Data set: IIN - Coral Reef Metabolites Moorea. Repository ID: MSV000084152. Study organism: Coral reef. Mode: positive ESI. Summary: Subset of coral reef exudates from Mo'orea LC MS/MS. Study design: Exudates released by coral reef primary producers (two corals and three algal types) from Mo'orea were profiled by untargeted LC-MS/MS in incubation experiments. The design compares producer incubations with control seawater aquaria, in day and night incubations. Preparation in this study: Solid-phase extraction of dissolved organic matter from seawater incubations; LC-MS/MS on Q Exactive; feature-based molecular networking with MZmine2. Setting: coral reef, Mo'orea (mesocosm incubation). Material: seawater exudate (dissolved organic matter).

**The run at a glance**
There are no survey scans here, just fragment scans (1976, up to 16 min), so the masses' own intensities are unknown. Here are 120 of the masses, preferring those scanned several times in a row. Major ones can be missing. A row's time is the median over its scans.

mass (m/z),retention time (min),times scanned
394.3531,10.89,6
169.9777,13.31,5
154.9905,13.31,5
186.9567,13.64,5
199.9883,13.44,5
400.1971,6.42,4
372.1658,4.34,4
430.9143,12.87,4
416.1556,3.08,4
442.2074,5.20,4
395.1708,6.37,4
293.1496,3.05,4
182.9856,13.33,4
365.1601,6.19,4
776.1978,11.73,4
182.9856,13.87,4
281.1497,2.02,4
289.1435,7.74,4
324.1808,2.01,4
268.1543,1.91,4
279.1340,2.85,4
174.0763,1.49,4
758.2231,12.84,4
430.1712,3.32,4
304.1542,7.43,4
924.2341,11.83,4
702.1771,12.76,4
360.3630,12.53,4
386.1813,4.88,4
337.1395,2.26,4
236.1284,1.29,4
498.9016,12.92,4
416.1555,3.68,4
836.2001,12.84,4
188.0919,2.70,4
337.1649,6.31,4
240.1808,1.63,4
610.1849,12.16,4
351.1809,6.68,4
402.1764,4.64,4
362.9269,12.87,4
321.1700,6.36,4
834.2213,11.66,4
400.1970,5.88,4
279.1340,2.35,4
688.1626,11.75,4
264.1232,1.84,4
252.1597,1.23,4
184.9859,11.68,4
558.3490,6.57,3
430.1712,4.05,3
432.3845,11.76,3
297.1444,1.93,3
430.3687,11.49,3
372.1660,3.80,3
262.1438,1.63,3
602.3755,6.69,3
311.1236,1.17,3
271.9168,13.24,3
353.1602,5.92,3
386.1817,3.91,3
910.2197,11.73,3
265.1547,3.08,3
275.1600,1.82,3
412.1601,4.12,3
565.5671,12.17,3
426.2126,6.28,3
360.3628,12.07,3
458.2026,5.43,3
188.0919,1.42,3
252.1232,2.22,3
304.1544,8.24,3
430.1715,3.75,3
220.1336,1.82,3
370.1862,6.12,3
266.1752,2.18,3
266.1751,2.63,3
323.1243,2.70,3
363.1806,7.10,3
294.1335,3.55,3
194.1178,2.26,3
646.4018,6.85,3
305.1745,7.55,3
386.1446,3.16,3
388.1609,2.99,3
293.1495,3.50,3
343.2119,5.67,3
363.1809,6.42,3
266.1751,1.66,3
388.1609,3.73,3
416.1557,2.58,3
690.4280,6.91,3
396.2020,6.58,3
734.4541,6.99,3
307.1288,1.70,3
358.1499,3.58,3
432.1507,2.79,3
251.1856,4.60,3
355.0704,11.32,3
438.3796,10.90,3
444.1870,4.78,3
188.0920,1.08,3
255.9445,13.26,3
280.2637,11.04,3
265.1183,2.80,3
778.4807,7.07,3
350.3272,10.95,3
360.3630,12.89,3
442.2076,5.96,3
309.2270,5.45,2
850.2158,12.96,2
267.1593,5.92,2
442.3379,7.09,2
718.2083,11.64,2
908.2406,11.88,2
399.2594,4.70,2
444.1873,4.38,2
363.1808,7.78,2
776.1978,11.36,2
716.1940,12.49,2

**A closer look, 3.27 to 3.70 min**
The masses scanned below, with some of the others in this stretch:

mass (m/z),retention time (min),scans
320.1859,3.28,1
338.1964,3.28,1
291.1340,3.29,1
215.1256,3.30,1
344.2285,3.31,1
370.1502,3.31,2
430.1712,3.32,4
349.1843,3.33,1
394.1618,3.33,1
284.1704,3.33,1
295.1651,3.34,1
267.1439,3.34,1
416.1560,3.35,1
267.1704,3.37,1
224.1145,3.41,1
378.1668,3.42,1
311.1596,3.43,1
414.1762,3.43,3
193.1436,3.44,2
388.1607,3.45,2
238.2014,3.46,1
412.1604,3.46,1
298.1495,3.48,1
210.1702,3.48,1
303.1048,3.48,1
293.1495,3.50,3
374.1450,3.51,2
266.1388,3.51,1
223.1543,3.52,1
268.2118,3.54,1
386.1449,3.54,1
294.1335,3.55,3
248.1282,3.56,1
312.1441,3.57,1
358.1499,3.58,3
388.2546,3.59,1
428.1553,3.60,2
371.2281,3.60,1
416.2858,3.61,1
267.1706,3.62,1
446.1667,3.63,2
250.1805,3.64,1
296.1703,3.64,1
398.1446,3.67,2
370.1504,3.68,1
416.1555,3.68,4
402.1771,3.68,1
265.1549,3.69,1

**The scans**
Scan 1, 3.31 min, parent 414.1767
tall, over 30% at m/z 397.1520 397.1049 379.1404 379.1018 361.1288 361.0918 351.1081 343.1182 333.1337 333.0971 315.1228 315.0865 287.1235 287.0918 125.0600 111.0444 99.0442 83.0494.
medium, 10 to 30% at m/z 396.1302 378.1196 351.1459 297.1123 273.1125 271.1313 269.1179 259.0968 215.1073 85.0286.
Mass differences fit H2O + NH3 to 379.1404. Fragments with one fitting formula: 125.0600 C7H9O2+, 111.0444 C6H7O2+, 99.0442 C5H7O2+, 85.0286 C4H5O2+, 83.0494 C5H7O+. Formula: undetermined. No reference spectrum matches.

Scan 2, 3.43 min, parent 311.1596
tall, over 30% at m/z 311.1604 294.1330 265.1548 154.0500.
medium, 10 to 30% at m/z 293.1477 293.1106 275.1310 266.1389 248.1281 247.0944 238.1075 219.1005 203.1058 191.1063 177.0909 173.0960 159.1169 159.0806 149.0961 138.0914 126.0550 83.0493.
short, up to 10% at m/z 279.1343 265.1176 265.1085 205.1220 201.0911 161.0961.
Ion formula C15H23N2O5+; adduct and structure open.
Peaks:
  83.0493 C5H7O+
  126.0550 C6H8NO2+
  138.0914 C8H12NO+
  149.0961 C10H13O+
  154.0500 C7H8NO3+
  159.0806 C11H11O+
  159.1169 C12H15+
  161.0961 C11H13O+
  173.0960 C12H13O+
  177.0909 C11H13O2+
  191.1063 C12H15O2+
  201.0911 C13H13O2+
  205.1220 C13H17O2+
  238.1075 C12H16NO4+
  248.1281 C14H18NO3+
  265.1085 C14H17O5+
  265.1176 C13H17N2O4+
  265.1548 C14H21N2O3+
  266.1389 C14H20NO4+
  279.1343 C14H19N2O4+
  294.1330 C15H20NO5+
  311.1604 precursor

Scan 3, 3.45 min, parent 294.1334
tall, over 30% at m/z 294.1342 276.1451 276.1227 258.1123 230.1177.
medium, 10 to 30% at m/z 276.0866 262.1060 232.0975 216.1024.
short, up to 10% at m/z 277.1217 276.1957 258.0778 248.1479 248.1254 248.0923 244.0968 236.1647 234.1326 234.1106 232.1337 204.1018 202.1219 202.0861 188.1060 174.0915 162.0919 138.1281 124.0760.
Ion formula C15H20NO5+; adduct and structure open.
Peaks:
  124.0760 C7H10NO+
  138.1281 C9H16N+
  162.0919 C10H12NO+
  174.0915 C11H12NO+
  202.0861 C12H12NO2+
  202.1219 C13H16NO+
  204.1018 C12H14NO2+
  216.1024 C13H14NO2+
  230.1177 C14H16NO2+
  232.0975 C13H14NO3+
  232.1337 C14H18NO2+
  244.0968 C14H14NO3+
  248.0923 C13H14NO4+
  258.1123 C15H16NO3+
  276.1227 C15H18NO4+
  294.1342 precursor

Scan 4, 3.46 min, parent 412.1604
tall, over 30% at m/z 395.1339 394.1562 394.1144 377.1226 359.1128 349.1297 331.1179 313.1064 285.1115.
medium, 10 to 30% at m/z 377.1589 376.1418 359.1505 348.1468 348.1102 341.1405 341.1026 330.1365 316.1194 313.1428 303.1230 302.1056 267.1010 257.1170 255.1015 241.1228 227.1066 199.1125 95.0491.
C19H26NO9+; most likely C19H22O9 as [M+NH4]+. No structure assigned.
Peaks:
  95.0491 C6H7O+
  199.1125 C14H15O+
  227.1066 C15H15O2+
  241.1228 C16H17O2+
  255.1015 C16H15O3+
  257.1170 C16H17O3+
  267.1010 C17H15O3+
  285.1115 C17H17O4+
  303.1230 C17H19O5+
  313.1064 C18H17O5+
  316.1194 C17H18NO5+
  331.1179 C18H19O6+
  341.1026 C19H17O6+
  349.1297 C18H21O7+
  359.1128 C19H19O7+
  377.1226 C19H21O8+
  395.1339 C19H23O9+

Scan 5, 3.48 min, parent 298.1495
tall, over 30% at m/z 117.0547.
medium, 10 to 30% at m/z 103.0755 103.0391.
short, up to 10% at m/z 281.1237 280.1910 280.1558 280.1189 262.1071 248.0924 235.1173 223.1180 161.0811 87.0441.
Tentatively COC(=O)COCCOCCOCCOCC(=O)O (C11H20O8, [M+NH4]+). Likely class: Carboxylic acids and derivatives.
Peaks:
  103.0391 C4H7O3+
  103.0755 C5H11O2+
  117.0547 C5H9O3+
  161.0811 C7H13O4+
  223.1180 C9H19O6+
  235.1173 C10H19O6+
Ranked candidates for C11H20O8 [M+NH4]+:
  COC(=O)COCCOCCOCCOCC(=O)O 0.57
  none of these 0.43

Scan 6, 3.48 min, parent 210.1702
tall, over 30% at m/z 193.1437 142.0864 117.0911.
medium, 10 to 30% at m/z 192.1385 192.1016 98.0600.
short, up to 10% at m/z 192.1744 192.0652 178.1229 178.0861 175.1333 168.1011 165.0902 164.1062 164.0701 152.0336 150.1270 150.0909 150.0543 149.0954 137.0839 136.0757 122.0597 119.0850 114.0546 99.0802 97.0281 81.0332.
C9H24NO4+; most likely C9H20O4 as [M+NH4]+. No structure assigned. Likely class: Organooxygen compounds.
Peaks:
  99.0802 C6H11O+
  117.0911 C6H13O2+
  175.1333 C9H19O3+
  193.1437 C9H21O4+

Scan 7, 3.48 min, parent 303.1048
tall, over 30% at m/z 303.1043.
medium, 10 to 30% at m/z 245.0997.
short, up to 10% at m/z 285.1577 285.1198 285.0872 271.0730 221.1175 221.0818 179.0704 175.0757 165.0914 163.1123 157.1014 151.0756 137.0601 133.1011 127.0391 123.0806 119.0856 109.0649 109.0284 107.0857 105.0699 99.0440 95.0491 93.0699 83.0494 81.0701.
Appears at about the same time as scan 5, and together they fit one molecule, C11H20O8, as [M+NH4]+ there and [M+Na]+ here. That would make the ion C11H20NaO8+.
Peaks:
  81.0701 C6H9+
  83.0494 C5H7O+
  93.0699 C7H9+
  95.0491 C6H7O+
  99.0440 C5H7O2+
  105.0699 C8H9+
  107.0857 C8H11+
  109.0284 C6H5O2+
  109.0649 C7H9O+
  119.0856 C9H11+
  123.0806 C8H11O+
  127.0391 C6H7O3+
  133.1011 C10H13+
  137.0601 C8H9O2+
  151.0756 C9H11O2+
  165.0914 C10H13O2+
  179.0704 C10H11O3+
  245.0997 C9H18NaO6+
  303.1043 precursor

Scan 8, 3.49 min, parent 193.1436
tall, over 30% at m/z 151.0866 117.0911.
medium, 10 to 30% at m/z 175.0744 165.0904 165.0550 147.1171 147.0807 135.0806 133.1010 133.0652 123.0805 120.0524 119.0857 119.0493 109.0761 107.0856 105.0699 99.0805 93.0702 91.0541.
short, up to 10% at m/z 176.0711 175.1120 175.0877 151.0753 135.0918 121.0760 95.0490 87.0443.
Appears at about the same time as scan 6, and the two masses fit one molecule, C9H20O4, as [M+NH4]+ there and [M+H]+ here. So this ion is probably C9H21O4+.

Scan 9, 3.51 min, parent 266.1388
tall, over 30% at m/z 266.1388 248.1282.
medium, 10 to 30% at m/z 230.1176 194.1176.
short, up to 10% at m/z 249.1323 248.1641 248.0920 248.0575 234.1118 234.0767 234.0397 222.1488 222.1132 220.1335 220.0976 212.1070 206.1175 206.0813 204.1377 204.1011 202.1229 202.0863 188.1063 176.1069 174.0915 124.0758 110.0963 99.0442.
Ion formula C14H20NO4+; adduct and structure open.
Peaks:
  99.0442 C5H7O2+
  176.1069 C11H14NO+
  194.1176 C11H16NO2+
  202.1229 C13H16NO+
  220.0976 C12H14NO3+
  220.1335 C13H18NO2+
  222.1132 C12H16NO3+
  230.1176 C14H16NO2+
  234.1118 C13H16NO3+
  248.1282 C14H18NO3+
  266.1388 precursor

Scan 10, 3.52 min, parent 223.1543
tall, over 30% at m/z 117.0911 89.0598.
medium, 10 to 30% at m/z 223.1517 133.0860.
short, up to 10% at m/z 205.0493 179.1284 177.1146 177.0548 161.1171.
Ion formula C10H23O5+; adduct and structure open. Likely class: Organooxygen compounds.
Peaks:
  89.0598 C4H9O2+
  117.0911 C6H13O2+
  133.0860 C6H13O3+
  223.1517 precursor

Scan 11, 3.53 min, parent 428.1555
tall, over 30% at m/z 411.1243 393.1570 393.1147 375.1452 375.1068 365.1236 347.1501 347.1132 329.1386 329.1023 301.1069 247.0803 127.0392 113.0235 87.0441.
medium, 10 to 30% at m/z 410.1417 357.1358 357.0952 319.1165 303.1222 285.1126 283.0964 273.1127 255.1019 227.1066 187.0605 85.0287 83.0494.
C19H26NO10+; most likely C19H22O10 as [M+NH4]+. No structure assigned.
Peaks:
  83.0494 C5H7O+
  85.0287 C4H5O2+
  87.0441 C4H7O2+
  113.0235 C5H5O3+
  127.0392 C6H7O3+
  187.0605 C8H11O5+
  227.1066 C15H15O2+
  255.1019 C16H15O3+
  273.1127 C16H17O4+
  283.0964 C17H15O4+
  285.1126 C17H17O4+
  301.1069 C17H17O5+
  303.1222 C17H19O5+
  329.1023 C18H17O6+
  347.1132 C18H19O7+
  365.1236 C18H21O8+
  375.1068 C19H19O8+

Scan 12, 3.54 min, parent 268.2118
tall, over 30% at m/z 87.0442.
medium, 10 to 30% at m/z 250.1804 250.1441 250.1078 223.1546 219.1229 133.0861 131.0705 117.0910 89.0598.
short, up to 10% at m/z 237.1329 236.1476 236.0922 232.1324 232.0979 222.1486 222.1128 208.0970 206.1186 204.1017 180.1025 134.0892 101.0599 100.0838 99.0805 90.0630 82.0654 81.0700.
C12H30NO5+; most likely C12H26O5 as [M+NH4]+. No structure assigned.
Peaks:
  87.0442 C4H7O2+
  89.0598 C4H9O2+
  99.0805 C6H11O+
  101.0599 C5H9O2+
  117.0910 C6H13O2+
  131.0705 C6H11O3+
  133.0861 C6H13O3+
  223.1546 C10H23O5+

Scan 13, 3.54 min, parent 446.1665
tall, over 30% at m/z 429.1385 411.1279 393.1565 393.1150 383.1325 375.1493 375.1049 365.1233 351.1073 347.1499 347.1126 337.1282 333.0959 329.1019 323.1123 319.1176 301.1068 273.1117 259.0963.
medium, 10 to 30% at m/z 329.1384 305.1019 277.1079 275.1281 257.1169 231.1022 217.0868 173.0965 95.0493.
C19H28NO11+; most likely C19H24O11 as [M+NH4]+. No structure assigned.
Peaks:
  95.0493 C6H7O+
  173.0965 C12H13O+
  217.0868 C13H13O3+
  231.1022 C14H15O3+
  257.1169 C16H17O3+
  273.1117 C16H17O4+
  275.1281 C16H19O4+
  277.1079 C15H17O5+
  301.1068 C17H17O5+
  305.1019 C16H17O6+
  319.1176 C17H19O6+
  323.1123 C16H19O7+
  329.1019 C18H17O6+
  333.0959 C17H17O7+
  337.1282 C17H21O7+
  347.1126 C18H19O7+
  351.1073 C17H19O8+
  365.1233 C18H21O8+
  383.1325 C18H23O9+
  411.1279 C19H23O10+
  429.1385 C19H25O11+

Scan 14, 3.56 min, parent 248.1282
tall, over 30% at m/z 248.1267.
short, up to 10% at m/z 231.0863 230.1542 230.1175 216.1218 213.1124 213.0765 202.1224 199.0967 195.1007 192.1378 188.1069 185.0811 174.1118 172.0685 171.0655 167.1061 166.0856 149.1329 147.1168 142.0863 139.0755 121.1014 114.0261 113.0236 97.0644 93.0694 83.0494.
Mass differences fit H2O to 230.1175, CH2O2 to 202.1224, C2H4O2 to 188.1069. Tentative formulas, best first: C14H18NO3+, score 0.90. Top candidate: [M+H]+ of C14H17NO3. Assuming C14H18NO3+: fragments: 230.1175 C14H16NO2+, 202.1224 C13H16NO+, 192.1378 C12H18NO+, 188.1069 C12H14NO+, 167.1061 C10H15O2+, 166.0856 C9H12NO2+, 149.1329 C11H17+, 147.1168 C11H15+, 142.0863 C7H12NO2+, 139.0755 C8H11O2+, 121.1014 C9H13+, 113.0236 C5H5O3+, 97.0644 C6H9O+, 93.0694 C7H9+, 83.0494 C5H7O+. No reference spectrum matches.

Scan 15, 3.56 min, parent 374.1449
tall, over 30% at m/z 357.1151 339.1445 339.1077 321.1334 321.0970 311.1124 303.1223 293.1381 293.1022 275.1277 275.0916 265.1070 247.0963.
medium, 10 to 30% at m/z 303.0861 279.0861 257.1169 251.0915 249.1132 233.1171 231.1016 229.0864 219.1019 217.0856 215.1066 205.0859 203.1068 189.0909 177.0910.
C16H24NO9+; most likely C16H20O9 as [M+NH4]+. No structure assigned.
Peaks:
  177.0910 C11H13O2+
  189.0909 C12H13O2+
  203.1068 C13H15O2+
  205.0859 C12H13O3+
  215.1066 C14H15O2+
  217.0856 C13H13O3+
  219.1019 C13H15O3+
  229.0864 C14H13O3+
  231.1016 C14H15O3+
  233.1171 C14H17O3+
  247.0963 C14H15O4+
  249.1132 C14H17O4+
  251.0915 C13H15O5+
  265.1070 C14H17O5+
  275.0916 C15H15O5+
  279.0861 C14H15O6+
  293.1022 C15H17O6+
  303.0861 C16H15O6+
  311.1124 C15H19O7+
  321.0970 C16H17O7+
  339.1077 C16H19O8+

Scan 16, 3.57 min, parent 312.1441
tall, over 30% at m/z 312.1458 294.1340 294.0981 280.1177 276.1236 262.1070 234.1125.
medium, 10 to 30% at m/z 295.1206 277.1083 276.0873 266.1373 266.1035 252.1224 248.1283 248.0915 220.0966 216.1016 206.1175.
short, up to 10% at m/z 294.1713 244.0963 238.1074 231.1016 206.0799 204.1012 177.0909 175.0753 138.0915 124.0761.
C15H22NO6+; most likely C15H21NO6 as [M+H]+. No structure assigned.
Peaks:
  124.0761 C7H10NO+
  138.0915 C8H12NO+
  175.0753 C11H11O2+
  177.0909 C11H13O2+
  204.1012 C12H14NO2+
  206.1175 C12H16NO2+
  216.1016 C13H14NO2+
  220.0966 C12H14NO3+
  231.1016 C14H15O3+
  234.1125 C13H16NO3+
  238.1074 C12H16NO4+
  244.0963 C14H14NO3+
  248.0915 C13H14NO4+
  248.1283 C14H18NO3+
  252.1224 C13H18NO4+
  262.1070 C14H16NO4+
  266.1035 C13H16NO5+
  276.1236 C15H18NO4+
  277.1083 C15H17O5+
  280.1177 C14H18NO5+
  294.1340 C15H20NO5+
  312.1458 precursor

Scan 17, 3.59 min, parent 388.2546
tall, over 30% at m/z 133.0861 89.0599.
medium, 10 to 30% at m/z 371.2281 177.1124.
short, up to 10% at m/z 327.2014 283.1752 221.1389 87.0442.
Octaethylene glycol, OCCOCCOCCOCCOCCOCCOCCOCCO; C16H34O9, [M+NH4]+. No standard was run. Likely class: Organooxygen compounds.
Peaks:
  89.0599 C4H9O2+ (*CCOCCO)
  133.0861 C6H13O3+ (*CCOCCOCCO)
  177.1124 C8H17O4+ (*CCOCCOCCOCCO)
  371.2281 C16H35O9+
Ranked candidates for C16H34O9 [M+NH4]+:
  Octaethylene glycol, OCCOCCOCCOCCOCCOCCOCCOCCO 0.91
  none of these 0.09

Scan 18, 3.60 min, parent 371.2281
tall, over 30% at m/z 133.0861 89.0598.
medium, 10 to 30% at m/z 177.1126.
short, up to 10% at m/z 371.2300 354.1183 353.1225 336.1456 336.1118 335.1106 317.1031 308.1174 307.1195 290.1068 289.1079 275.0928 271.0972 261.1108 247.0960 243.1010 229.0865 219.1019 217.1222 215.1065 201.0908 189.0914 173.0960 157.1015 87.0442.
Elutes with scan 17, and together they fit one molecule, C16H34O9, as [M+NH4]+ there and [M+H]+ here. Tentatively Octaethylene glycol, OCCOCCOCCOCCOCCOCCOCCOCCO (C16H34O9, [M+H]+).
Peaks:
  89.0598 C4H9O2+
  133.0861 C6H13O3+
  177.1126 C8H17O4+
  201.0908 C13H13O2+
  371.2300 precursor
Ranked candidates for C16H34O9 [M+H]+:
  Octaethylene glycol, OCCOCCOCCOCCOCCOCCOCCOCCO 0.64
  none of these 0.36

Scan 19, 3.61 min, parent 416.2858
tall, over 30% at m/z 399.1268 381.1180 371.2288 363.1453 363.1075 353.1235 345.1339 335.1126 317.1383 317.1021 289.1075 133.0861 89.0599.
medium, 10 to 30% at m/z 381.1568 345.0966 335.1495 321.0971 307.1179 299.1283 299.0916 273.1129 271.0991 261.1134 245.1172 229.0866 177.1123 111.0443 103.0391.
Tentative composition C18H42NO9+. This scan alone may not settle the call. Some main peaks are unassigned, so the spectrum may be mixed.

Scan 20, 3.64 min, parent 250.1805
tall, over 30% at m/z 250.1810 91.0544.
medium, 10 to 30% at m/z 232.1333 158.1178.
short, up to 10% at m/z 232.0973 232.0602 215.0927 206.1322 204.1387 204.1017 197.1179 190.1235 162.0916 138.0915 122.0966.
Ion formula C15H24NO2+; adduct and structure open.
Peaks:
  91.0544 C7H7+
  122.0966 C8H12N+
  158.1178 C8H16NO2+
  204.1387 C13H18NO+
  250.1810 precursor
Ranked candidates for C15H23NO2 [M+H]+:
  8-(benzylamino)octanoic acid, O=C(O)CCCCCCCNCc1ccccc1 0.27
  6-(1-phenylpropan-2-ylamino)hexanoic acid, CC(Cc1ccccc1)NCCCCCC(=O)O 0.10
  none of these 0.63

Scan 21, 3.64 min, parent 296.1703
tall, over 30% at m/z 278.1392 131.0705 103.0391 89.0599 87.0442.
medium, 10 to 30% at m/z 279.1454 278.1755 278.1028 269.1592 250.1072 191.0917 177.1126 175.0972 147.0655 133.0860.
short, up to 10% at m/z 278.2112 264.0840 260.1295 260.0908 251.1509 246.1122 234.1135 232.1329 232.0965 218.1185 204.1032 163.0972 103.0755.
Tentatively 1,4,7,10,13,16-hexaoxacyclooctadecan-2-one, O=C1COCCOCCOCCOCCOCCO1 (C12H22O7, [M+NH4]+).
Peaks:
  87.0442 C4H7O2+
  89.0599 C4H9O2+
  103.0391 C4H7O3+
  103.0755 C5H11O2+
  131.0705 C6H11O3+
  133.0860 C6H13O3+
  147.0655 C6H11O4+
  163.0972 C7H15O4+
  175.0972 C8H15O4+
  177.1126 C8H17O4+
  191.0917 C8H15O5+
  269.1592 C11H25O7+
  279.1454 C12H23O7+
Ranked candidates for C12H22O7 [M+NH4]+:
  1,4,7,10,13,16-hexaoxacyclooctadecan-2-one, O=C1COCCOCCOCCOCCOCCO1 0.63
  none of these 0.37

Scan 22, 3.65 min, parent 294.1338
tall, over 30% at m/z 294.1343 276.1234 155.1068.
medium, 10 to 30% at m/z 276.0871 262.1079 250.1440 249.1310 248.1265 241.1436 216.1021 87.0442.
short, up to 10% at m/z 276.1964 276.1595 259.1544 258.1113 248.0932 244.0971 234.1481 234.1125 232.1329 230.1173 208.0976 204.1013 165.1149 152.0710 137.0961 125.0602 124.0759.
Appears at about the same time as scan 16, and the two masses fit one molecule, C15H21NO6, as [M+H]+ there and [M+H-H2O]+ here. The ion is then C15H20NO5+.
Peaks:
  87.0442 C4H7O2+
  124.0759 C7H10NO+
  125.0602 C7H9O2+
  137.0961 C9H13O+
  152.0710 C8H10NO2+
  155.1068 C9H15O2+
  165.1149 C10H15NO+•
  204.1013 C12H14NO2+
  208.0976 C11H14NO3+
  216.1021 C13H14NO2+
  230.1173 C14H16NO2+
  232.1329 C14H18NO2+
  234.1125 C13H16NO3+
  244.0971 C14H14NO3+
  250.1440 C14H20NO3+
  262.1079 C14H16NO4+
  276.1234 C15H18NO4+
  294.1343 precursor

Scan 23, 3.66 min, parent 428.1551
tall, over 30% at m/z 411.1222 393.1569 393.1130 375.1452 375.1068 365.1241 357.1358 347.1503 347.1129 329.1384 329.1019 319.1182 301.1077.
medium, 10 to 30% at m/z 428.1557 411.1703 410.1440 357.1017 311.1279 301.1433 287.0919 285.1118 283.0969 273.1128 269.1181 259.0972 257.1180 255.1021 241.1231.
Ion formula C19H26NO10+; adduct and structure open.
Peaks:
  241.1231 C16H17O2+
  255.1021 C16H15O3+
  257.1180 C16H17O3+
  259.0972 C15H15O4+
  269.1181 C17H17O3+
  273.1128 C16H17O4+
  283.0969 C17H15O4+
  285.1118 C17H17O4+
  287.0919 C16H15O5+
  301.1077 C17H17O5+
  301.1433 C18H21O4+
  319.1182 C17H19O6+
  329.1019 C18H17O6+
  347.1129 C18H19O7+
  365.1241 C18H21O8+
  375.1068 C19H19O8+
  410.1440 C19H24NO9+
  428.1557 precursor

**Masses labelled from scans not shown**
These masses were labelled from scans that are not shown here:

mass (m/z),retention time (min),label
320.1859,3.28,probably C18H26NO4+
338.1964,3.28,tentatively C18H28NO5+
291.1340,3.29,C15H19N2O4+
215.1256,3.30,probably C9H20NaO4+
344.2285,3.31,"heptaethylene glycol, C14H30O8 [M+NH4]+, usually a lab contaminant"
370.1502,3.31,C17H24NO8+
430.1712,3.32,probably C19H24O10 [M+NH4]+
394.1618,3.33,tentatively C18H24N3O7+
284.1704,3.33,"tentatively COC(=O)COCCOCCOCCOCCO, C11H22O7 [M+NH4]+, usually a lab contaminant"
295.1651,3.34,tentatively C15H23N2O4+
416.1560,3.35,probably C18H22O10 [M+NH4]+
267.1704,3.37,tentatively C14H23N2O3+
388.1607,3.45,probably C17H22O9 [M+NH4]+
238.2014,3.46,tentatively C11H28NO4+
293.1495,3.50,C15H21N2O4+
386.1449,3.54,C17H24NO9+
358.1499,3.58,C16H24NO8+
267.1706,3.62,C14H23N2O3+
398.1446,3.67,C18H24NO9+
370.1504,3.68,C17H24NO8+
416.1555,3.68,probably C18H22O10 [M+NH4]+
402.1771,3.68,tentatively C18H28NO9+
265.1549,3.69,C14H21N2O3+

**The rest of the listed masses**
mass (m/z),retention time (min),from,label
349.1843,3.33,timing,"probably [M+Na]+ of the molecule that gives 344.2285 (heptaethylene glycol), usually a lab contaminant"
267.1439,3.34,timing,"probably [M+H]+ of the molecule that gives 284.1704 (tentatively COC(=O)COCCOCCOCCOCCO), usually a lab contaminant"
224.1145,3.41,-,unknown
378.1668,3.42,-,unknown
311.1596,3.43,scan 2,C15H23N2O5+
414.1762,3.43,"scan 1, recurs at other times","unknown (perhaps background, or a peak's tail)"
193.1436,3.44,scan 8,probably C9H20O4 [M+H]+
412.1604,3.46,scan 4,probably C19H22O9 [M+NH4]+
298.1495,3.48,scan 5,"tentatively COC(=O)COCCOCCOCCOCC(=O)O, C11H20O8 [M+NH4]+, usually a lab contaminant"
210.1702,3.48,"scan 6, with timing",probably [M+NH4]+ of the molecule that gives 193.1436 (C9H20O4)
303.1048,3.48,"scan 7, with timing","probably [M+Na]+ of the molecule that gives 298.1495 (tentatively COC(=O)COCCOCCOCCOCC(=O)O), usually a lab contaminant"
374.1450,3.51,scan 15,probably C16H20O9 [M+NH4]+
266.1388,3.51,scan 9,C14H20NO4+
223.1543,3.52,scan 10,"C10H23O5+, in a PEG-type series, so probably a contaminant"
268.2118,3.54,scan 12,probably C12H26O5 [M+NH4]+
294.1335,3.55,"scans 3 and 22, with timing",probably [M+H-H2O]+ of the molecule that gives 312.1441 (C15H21NO6)
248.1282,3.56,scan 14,unknown
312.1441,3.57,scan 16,probably C15H21NO6 [M+H]+
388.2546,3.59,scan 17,"Octaethylene glycol, C16H34O9 [M+NH4]+, usually a lab contaminant"
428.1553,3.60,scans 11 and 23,probably C19H22O10 [M+NH4]+
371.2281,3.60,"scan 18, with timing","probably [M+H]+ of the molecule that gives 388.2546 (Octaethylene glycol), usually a lab contaminant"
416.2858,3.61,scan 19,tentatively C18H42NO9+ (the spectrum may be mixed)
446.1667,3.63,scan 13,probably C19H24O11 [M+NH4]+
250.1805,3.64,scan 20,C15H24NO2+
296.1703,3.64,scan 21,"tentatively 1,4,7,10,13,16-hexaoxacyclooctadecan-2-one, C12H22O7 [M+NH4]+, usually a lab contaminant"

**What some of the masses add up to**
- At 3.31 min, 2 masses probably come from one molecule, heptaethylene glycol (C14H30O8), usually a lab contaminant: 344.2285 [M+NH4]+ and 349.1843 [M+Na]+.
- At 3.33 min, 2 masses probably come from one molecule, tentatively COC(=O)COCCOCCOCCOCCO (C11H22O7), usually a lab contaminant: 284.1704 [M+NH4]+ and 267.1439 [M+H]+.
- At 3.44 min, 2 masses probably come from one molecule, C9H20O4: 193.1436 [M+H]+ and 210.1702 [M+NH4]+.
- At 3.48 min, 2 masses probably come from one molecule, tentatively COC(=O)COCCOCCOCCOCC(=O)O (C11H20O8), usually a lab contaminant: 298.1495 [M+NH4]+ and 303.1048 [M+Na]+.
- At 3.57 min, 2 masses probably come from one molecule, C15H21NO6: 312.1441 [M+H]+ and 294.1335 [M+H-H2O]+.
- At 3.59 min, 2 masses probably come from one molecule, Octaethylene glycol (C16H34O9), usually a lab contaminant: 388.2546 [M+NH4]+ and 371.2281 [M+H]+.